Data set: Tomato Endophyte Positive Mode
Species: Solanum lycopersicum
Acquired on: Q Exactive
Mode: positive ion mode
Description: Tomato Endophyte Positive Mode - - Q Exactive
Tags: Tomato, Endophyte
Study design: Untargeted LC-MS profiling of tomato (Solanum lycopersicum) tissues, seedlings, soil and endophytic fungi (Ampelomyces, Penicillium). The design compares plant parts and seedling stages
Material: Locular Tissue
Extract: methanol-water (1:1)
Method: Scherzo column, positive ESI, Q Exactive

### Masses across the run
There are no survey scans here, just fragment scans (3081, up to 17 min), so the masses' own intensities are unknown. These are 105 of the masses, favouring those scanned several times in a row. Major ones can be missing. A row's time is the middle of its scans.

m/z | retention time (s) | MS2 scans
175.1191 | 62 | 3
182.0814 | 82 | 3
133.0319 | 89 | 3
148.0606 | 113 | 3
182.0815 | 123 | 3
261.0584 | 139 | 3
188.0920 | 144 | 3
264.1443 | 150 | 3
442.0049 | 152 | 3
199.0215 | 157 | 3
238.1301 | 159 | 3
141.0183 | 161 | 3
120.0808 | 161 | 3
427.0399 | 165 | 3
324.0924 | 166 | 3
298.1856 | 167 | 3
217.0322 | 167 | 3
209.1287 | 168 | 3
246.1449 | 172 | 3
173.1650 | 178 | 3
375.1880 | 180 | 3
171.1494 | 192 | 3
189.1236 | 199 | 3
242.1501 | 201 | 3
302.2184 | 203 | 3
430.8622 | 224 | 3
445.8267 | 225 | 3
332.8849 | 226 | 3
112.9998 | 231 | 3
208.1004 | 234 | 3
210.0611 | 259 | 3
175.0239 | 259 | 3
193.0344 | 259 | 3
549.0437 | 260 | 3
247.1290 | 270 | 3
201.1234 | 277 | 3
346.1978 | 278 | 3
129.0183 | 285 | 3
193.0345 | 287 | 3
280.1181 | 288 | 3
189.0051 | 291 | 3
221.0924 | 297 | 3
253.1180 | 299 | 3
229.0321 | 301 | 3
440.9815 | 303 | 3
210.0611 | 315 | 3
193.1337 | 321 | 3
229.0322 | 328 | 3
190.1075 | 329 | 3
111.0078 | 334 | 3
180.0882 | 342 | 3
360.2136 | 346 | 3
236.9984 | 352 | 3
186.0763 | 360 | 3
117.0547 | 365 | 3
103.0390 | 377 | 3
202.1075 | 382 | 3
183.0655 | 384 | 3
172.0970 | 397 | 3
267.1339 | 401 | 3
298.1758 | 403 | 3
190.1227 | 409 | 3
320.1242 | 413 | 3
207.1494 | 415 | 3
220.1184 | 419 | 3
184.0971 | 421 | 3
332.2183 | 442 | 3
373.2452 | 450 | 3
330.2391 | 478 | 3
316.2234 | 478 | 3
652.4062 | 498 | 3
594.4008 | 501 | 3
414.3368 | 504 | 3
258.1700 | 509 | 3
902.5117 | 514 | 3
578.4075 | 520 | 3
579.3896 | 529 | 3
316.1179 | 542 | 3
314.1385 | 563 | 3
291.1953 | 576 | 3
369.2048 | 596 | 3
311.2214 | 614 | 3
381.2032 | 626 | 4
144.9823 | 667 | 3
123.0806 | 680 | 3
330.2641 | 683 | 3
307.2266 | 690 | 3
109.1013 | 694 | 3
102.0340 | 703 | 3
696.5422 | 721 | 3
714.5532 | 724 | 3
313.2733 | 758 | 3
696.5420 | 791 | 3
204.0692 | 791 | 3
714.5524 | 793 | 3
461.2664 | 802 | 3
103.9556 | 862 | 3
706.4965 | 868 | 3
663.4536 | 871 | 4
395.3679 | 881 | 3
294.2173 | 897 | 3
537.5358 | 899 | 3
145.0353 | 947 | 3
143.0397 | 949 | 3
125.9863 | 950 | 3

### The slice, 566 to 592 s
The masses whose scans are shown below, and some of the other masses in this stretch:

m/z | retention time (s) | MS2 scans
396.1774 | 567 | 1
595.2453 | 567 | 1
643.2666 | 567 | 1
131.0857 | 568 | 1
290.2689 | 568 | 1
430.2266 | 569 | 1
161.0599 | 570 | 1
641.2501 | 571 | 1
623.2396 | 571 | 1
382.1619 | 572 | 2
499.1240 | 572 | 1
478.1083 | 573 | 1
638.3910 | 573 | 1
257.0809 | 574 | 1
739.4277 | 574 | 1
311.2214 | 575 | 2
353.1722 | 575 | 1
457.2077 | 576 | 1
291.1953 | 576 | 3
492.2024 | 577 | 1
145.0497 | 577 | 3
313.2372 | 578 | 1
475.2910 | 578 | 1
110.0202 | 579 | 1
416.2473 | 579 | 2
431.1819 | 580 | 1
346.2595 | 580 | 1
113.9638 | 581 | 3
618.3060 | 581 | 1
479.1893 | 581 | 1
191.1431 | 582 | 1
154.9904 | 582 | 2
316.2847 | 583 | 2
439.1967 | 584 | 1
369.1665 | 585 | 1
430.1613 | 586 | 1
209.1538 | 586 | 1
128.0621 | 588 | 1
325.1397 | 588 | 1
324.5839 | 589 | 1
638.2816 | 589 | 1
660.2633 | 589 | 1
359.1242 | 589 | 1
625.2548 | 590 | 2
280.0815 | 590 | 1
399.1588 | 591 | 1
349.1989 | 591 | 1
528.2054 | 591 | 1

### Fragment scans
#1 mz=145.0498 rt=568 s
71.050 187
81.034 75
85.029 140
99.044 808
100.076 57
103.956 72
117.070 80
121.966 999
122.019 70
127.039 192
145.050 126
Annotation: Composition C6H9O4+; not identified further.
Peak assignments:
145.050 precursor
127.039 C6H7O3+
99.044 C5H7O2+
85.029 C4H5O2+
81.034 C5H5O+
71.050 C4H7O+

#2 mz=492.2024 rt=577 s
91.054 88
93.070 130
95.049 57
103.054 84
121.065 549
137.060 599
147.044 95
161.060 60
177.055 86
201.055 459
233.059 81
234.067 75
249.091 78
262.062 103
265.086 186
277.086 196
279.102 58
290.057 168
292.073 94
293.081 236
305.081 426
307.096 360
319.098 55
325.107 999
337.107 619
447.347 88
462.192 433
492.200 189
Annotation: [M+H]+ of C28H29NO7; best candidate, uncertain: COc1cc(C2Oc3c(OC)cc(C=CC(=O)NCCc4ccc(O)cc4)cc3C2CO)ccc1O. Likely class: 2-arylbenzofuran flavonoids.
Structure candidates for C28H29NO7 [M+H]+, most likely first:
COc1cc(C2Oc3c(OC)cc(C=CC(=O)NCCc4ccc(O)cc4)cc3C2CO)ccc1O, p=53%
something else, p=47%
Peak assignments:
492.200 precursor
462.192 C27H28NO6+
337.107 C20H17O5+
325.107 C19H17O5+
319.098 C20H15O4+
307.096 C19H15O4+
305.081 C19H13O4+
293.081 C18H13O4+
290.057 C18H10O4+•
279.102 C18H15O3+
277.086 C18H13O3+
265.086 C17H13O3+
262.062 C17H10O3+•
249.091 C17H13O2+
233.059 C16H9O2+
201.055 C12H9O3+
177.055 C10H9O3+
161.060 C10H9O2+
147.044 C9H7O2+
137.060 C8H9O2+
121.065 C8H9O+
103.054 C8H7+
95.049 C6H7O+
93.070 C7H9+
91.054 C7H7+

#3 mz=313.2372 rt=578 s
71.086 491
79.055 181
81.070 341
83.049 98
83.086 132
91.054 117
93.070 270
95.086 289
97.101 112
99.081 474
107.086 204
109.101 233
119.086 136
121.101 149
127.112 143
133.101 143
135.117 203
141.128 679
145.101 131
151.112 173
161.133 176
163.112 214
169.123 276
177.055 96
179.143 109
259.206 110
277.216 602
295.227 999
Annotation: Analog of FA 18:2;O; mass difference +15.9949, +O. (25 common, 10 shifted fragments) Formula C18H32O4, [M+H]+. Reads as an extra oxygen (hydroxylated or oxidized form). The scaffold is a hypothesis.
Peak assignments:
295.227 C18H31O3+
277.216 C18H29O2+
259.206 C18H27O+
179.143 C12H19O+
169.123 C10H17O2+
163.112 C11H15O+
161.133 C12H17+
151.112 C10H15O+
145.101 C11H13+
135.117 C10H15+
133.101 C10H13+
127.112 C8H15O+
121.101 C9H13+
119.086 C9H11+
109.101 C8H13+
107.086 C8H11+
99.081 C6H11O+
97.101 C7H13+
95.086 C7H11+
93.070 C7H9+
91.054 C7H7+
83.086 C6H11+
83.049 C5H7O+
81.070 C6H9+
79.055 C6H7+
71.086 C5H11+

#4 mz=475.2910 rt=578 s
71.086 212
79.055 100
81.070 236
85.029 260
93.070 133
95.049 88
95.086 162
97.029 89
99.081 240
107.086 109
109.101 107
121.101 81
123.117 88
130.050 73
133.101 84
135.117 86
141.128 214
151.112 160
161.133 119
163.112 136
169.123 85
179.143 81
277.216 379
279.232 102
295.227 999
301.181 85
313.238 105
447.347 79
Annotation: Best ion formula, uncertain: C24H43O9+.
Peak assignments:
313.238 C18H33O4+
295.227 C18H31O3+
279.232 C18H31O2+
277.216 C18H29O2+
179.143 C12H19O+
169.123 C10H17O2+
163.112 C11H15O+
161.133 C12H17+
151.112 C10H15O+
141.128 C9H17O+
135.117 C10H15+
133.101 C10H13+
123.117 C9H15+
121.101 C9H13+
109.101 C8H13+
107.086 C8H11+
99.081 C6H11O+
97.029 C5H5O2+
95.086 C7H11+
95.049 C6H7O+
93.070 C7H9+
85.029 C4H5O2+
81.070 C6H9+
79.055 C6H7+
71.086 C5H11+

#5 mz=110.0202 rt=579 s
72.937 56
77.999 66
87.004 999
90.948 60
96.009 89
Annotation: Likely inorganic or metal-containing ion. A better scan would help confirm this.

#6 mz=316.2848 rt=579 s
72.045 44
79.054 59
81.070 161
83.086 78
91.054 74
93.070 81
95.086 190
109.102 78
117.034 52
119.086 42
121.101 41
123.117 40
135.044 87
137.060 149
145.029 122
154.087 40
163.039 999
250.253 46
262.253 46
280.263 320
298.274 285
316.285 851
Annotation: C18H38NO3+; most likely C18H37NO3 as [M+H]+. No structure assigned.

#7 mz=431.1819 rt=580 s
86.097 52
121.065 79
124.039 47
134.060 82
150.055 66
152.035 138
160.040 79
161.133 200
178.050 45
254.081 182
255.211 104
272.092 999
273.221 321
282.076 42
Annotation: Fragments with one fitting formula: 161.133 C12H17+, 121.065 C8H9O+, 86.097 C5H12N+.

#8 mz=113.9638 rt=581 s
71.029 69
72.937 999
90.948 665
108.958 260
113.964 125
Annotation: Probably not a sample metabolite as such: iron adduct ion, FeC2H4NO+.

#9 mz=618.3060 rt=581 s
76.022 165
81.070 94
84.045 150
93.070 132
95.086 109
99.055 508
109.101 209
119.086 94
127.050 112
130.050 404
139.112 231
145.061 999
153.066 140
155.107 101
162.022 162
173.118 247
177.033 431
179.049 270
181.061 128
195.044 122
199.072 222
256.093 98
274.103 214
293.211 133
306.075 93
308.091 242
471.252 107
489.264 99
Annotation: Best ion formula, uncertain: C28H48N3O10S+. Likely class: Carboxylic acids and derivatives. A better scan would help confirm this.
Peak assignments:
489.264 C23H41N2O7S+
471.252 C23H39N2O6S+
293.211 C18H29O3+
274.103 C10H16N3O6+
256.093 C10H14N3O5+
199.072 C8H11N2O4+
181.061 C8H9N2O3+
173.118 C9H17O3+
162.022 C5H8NO3S+
155.107 C9H15O2+
153.066 C7H9N2O2+
145.061 C5H9N2O3+
139.112 C9H15O+
130.050 C5H8NO3+
127.050 C5H7N2O2+
119.086 C9H11+
109.101 C8H13+
99.055 C4H7N2O+
95.086 C7H11+
93.070 C7H9+
84.045 C4H6NO+
81.070 C6H9+
76.022 C2H6NS+

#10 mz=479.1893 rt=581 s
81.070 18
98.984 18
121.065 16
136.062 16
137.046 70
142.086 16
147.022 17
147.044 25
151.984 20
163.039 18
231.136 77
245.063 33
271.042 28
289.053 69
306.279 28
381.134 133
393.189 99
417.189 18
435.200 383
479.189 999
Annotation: C22H32NaO10+; most likely C22H32O10 as [M+Na]+. No structure assigned.
Structure candidates for C22H32O10 [M+Na]+, most likely first:
CC1=CC(=O)CC(C)(C)C1C=CC(C)OC1OC(COC(=O)CC(=O)O)C(O)C(O)C1O (in silico), p=12%
CC(=O)C=CC1=C(C)CC(OC2OC(COC(=O)CC(=O)O)C(O)C(O)C2O)CC1(C)C (in silico), p=3%
something else, p=85%
Peak assignments:
479.189 precursor
435.200 C21H32NaO8+
417.189 C21H30NaO7+
393.189 C19H30NaO7+
289.053 C9H14NaO9+
271.042 C9H12NaO8+
245.063 C8H14NaO7+
231.136 C13H20NaO2+
163.039 C9H7O3+
147.044 C9H7O2+
121.065 C8H9O+
81.070 C6H9+

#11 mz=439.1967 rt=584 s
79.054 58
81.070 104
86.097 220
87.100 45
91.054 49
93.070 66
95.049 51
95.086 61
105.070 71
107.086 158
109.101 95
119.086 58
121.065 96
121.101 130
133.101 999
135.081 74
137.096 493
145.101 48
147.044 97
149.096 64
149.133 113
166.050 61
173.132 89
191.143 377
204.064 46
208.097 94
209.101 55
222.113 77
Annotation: Fragments with one fitting formula: 173.132 C13H17+, 149.133 C11H17+, 149.096 C10H13O+, 137.096 C9H13O+, 135.081 C9H11O+, 133.101 C10H13+, 121.101 C9H13+, 121.065 C8H9O+, 119.086 C9H11+, 109.101 C8H13+, 107.086 C8H11+, 105.070 C8H9+, 95.086 C7H11+, 95.049 C6H7O+, 93.070 C7H9+, 86.097 C5H12N+, 81.070 C6H9+, 79.054 C6H7+.

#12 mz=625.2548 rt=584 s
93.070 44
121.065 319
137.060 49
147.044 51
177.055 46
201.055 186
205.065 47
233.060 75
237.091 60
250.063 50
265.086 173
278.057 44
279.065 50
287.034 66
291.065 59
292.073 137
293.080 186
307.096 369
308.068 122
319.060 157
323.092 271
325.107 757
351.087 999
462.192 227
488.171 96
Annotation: [M+H]+ of C36H36N2O8; best candidate, uncertain: Grossamide or its isomer, COc1cc(C2Oc3c(OC)cc(C=CC(=O)NCCc4ccc(O)cc4)cc3C2C(=O)NCCc2ccc(O)cc2)ccc1O.
Structure candidates for C36H36N2O8 [M+H]+, most likely first:
Grossamide or its isomer, COc1cc(C2Oc3c(OC)cc(C=CC(=O)NCCc4ccc(O)cc4)cc3C2C(=O)NCCc2ccc(O)cc2)ccc1O, p=53%
COc1cc(C=C(C(=O)NCCc2ccc(O)cc2)C(=Cc2ccc(O)c(OC)c2)C(=O)NCCc2ccc(O)cc2)ccc1O, p=3%
something else, p=44%
Peak assignments:
488.171 C28H26NO7+
462.192 C27H28NO6+
351.087 C20H15O6+
325.107 C19H17O5+
323.092 C19H15O5+
319.060 C19H11O5+
308.068 C18H12O5+•
307.096 C19H15O4+
293.080 C18H13O4+
292.073 C18H12O4+•
291.065 C18H11O4+
279.065 C17H11O4+
265.086 C17H13O3+
237.091 C16H13O2+
233.060 C16H9O2+
205.065 C15H9O+
201.055 C12H9O3+
177.055 C10H9O3+
147.044 C9H7O2+
137.060 C8H9O2+
121.065 C8H9O+
93.070 C7H9+

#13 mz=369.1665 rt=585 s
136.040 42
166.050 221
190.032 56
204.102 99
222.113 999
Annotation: Tentative formulas, best first: C17H25N2O7+ 0.72. If right, neutral C17H24N2O7, [M+H]+. Under C17H25N2O7+: fragments: 222.113 C12H16NO3+, 204.102 C12H14NO2+, 166.050 C8H8NO3+, 136.040 C7H6NO2+.

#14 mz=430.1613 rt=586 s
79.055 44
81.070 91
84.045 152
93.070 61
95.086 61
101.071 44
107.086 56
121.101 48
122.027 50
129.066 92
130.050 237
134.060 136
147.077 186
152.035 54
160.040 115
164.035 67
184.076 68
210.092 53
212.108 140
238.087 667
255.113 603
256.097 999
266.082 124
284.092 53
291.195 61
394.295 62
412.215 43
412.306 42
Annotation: Best ion formula, uncertain: C21H24N3O7+.
Peak assignments:
284.092 C16H14NO4+
266.082 C16H12NO3+
256.097 C15H14NO3+
255.113 C15H15N2O2+
238.087 C15H12NO2+
212.108 C14H14NO+
210.092 C14H12NO+
184.076 C12H10NO+
164.035 C8H6NO3+
160.040 C9H6NO2+
152.035 C7H6NO3+
147.077 C5H11N2O3+
134.060 C8H8NO+
130.050 C5H8NO3+
129.066 C5H9N2O2+
121.101 C9H13+
107.086 C8H11+
101.071 C4H9N2O+
95.086 C7H11+
93.070 C7H9+
84.045 C4H6NO+
81.070 C6H9+
79.055 C6H7+

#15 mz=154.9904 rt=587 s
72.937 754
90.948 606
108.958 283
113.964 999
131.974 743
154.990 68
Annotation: Likely inorganic or metal-containing ion.

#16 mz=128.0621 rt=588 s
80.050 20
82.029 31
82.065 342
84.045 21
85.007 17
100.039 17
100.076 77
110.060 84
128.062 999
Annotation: Unassigned.

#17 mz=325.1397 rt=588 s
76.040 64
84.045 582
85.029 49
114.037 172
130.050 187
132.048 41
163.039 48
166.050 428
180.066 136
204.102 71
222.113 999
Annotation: Best ion formula, uncertain: C15H21N2O6+. Likely class: Carboxylic acids and derivatives.
Peak assignments:
222.113 C12H16NO3+
204.102 C12H14NO2+
180.066 C9H10NO3+
166.050 C8H8NO3+
163.039 C9H7O3+
130.050 C5H8NO3+
85.029 C4H5O2+
84.045 C4H6NO+
76.040 C2H6NO2+

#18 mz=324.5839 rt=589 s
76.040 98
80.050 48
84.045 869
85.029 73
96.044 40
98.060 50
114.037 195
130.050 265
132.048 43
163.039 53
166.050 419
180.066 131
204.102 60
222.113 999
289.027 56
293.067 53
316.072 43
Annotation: Fragments with one fitting formula: 85.029 C4H5O2+, 84.045 C4H6NO+, 76.040 C2H6NO2+.

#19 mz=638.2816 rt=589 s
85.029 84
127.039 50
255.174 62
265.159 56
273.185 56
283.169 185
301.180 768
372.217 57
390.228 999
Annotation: Best ion formula, uncertain: C31H44NO13+.
Peak assignments:
390.228 C22H32NO5+
372.217 C22H30NO4+
301.180 C19H25O3+
283.169 C19H23O2+
273.185 C18H25O2+
265.159 C19H21O+
255.174 C18H23O+
127.039 C6H7O3+
85.029 C4H5O2+

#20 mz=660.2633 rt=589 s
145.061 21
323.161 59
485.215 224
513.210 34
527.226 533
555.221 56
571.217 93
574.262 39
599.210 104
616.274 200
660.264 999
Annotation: Losses from the precursor: CO2 to 616.274. Tentative formulas, best first: C31H43NNaO13+ 0.27.

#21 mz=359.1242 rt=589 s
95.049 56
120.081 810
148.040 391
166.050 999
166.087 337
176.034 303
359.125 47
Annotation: C18H19N2O6+; most likely C18H18N2O6 as [M+H]+. No structure assigned.
Peak assignments:
359.125 precursor
176.034 C9H6NO3+
166.087 C9H12NO2+
166.050 C8H8NO3+
148.040 C8H6NO2+
120.081 C8H10N+
95.049 C6H7O+

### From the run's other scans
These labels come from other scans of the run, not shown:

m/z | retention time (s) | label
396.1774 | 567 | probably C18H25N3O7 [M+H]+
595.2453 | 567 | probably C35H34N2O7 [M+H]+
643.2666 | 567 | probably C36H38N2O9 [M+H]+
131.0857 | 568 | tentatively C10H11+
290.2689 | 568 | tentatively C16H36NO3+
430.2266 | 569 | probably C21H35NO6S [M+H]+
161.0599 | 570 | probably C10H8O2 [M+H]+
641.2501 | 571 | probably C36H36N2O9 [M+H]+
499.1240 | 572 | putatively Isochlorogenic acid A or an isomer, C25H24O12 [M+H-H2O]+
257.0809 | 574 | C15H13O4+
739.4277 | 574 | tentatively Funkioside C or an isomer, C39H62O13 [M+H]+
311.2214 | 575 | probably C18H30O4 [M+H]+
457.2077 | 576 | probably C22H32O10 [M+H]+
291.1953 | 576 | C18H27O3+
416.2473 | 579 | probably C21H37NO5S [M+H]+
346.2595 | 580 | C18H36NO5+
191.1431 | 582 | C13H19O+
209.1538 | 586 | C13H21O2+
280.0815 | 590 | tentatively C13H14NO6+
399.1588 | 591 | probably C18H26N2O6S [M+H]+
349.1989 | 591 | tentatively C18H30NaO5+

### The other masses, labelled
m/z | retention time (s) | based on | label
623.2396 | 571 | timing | probably [M+H-H2O]+ of the molecule that gives 641.2501 (C36H36N2O9)
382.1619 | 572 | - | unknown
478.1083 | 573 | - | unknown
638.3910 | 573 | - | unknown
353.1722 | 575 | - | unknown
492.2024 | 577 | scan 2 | tentatively COc1cc(C2Oc3c(OC)cc(C=CC(=O)NCCc4ccc(O)cc4)cc3C2CO)ccc1O, C28H29NO7 [M+H]+
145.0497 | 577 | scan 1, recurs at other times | C6H9O4+ (perhaps background, or a peak's tail)
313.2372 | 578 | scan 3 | probably C18H32O4 [M+H]+
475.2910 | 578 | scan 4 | tentatively C24H43O9+
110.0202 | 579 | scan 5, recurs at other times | probably an inorganic or metal-containing ion (perhaps background, or a peak's tail)
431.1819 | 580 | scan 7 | unknown
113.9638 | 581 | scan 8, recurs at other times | probably an iron adduct ion (perhaps background, or a peak's tail)
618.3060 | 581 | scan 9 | tentatively C28H48N3O10S+
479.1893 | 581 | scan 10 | probably C22H32O10 [M+Na]+
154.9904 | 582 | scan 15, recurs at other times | probably an inorganic or metal-containing ion (perhaps background, or a peak's tail)
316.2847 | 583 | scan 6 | probably C18H37NO3 [M+H]+
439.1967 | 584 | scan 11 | unknown
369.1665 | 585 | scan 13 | unknown
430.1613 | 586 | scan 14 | tentatively C21H24N3O7+
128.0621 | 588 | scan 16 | unknown
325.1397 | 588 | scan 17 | tentatively C15H21N2O6+
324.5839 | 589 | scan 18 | unknown
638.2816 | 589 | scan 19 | tentatively C31H44NO13+
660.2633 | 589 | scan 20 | unknown
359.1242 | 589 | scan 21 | probably C18H18N2O6 [M+H]+
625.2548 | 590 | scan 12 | tentatively Grossamide or its isomer, C36H36N2O8 [M+H]+
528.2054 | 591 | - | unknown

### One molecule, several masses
- At 571 s, 2 masses probably come from one molecule, C36H36N2O9: 641.2501 [M+H]+ and 623.2396 [M+H-H2O]+.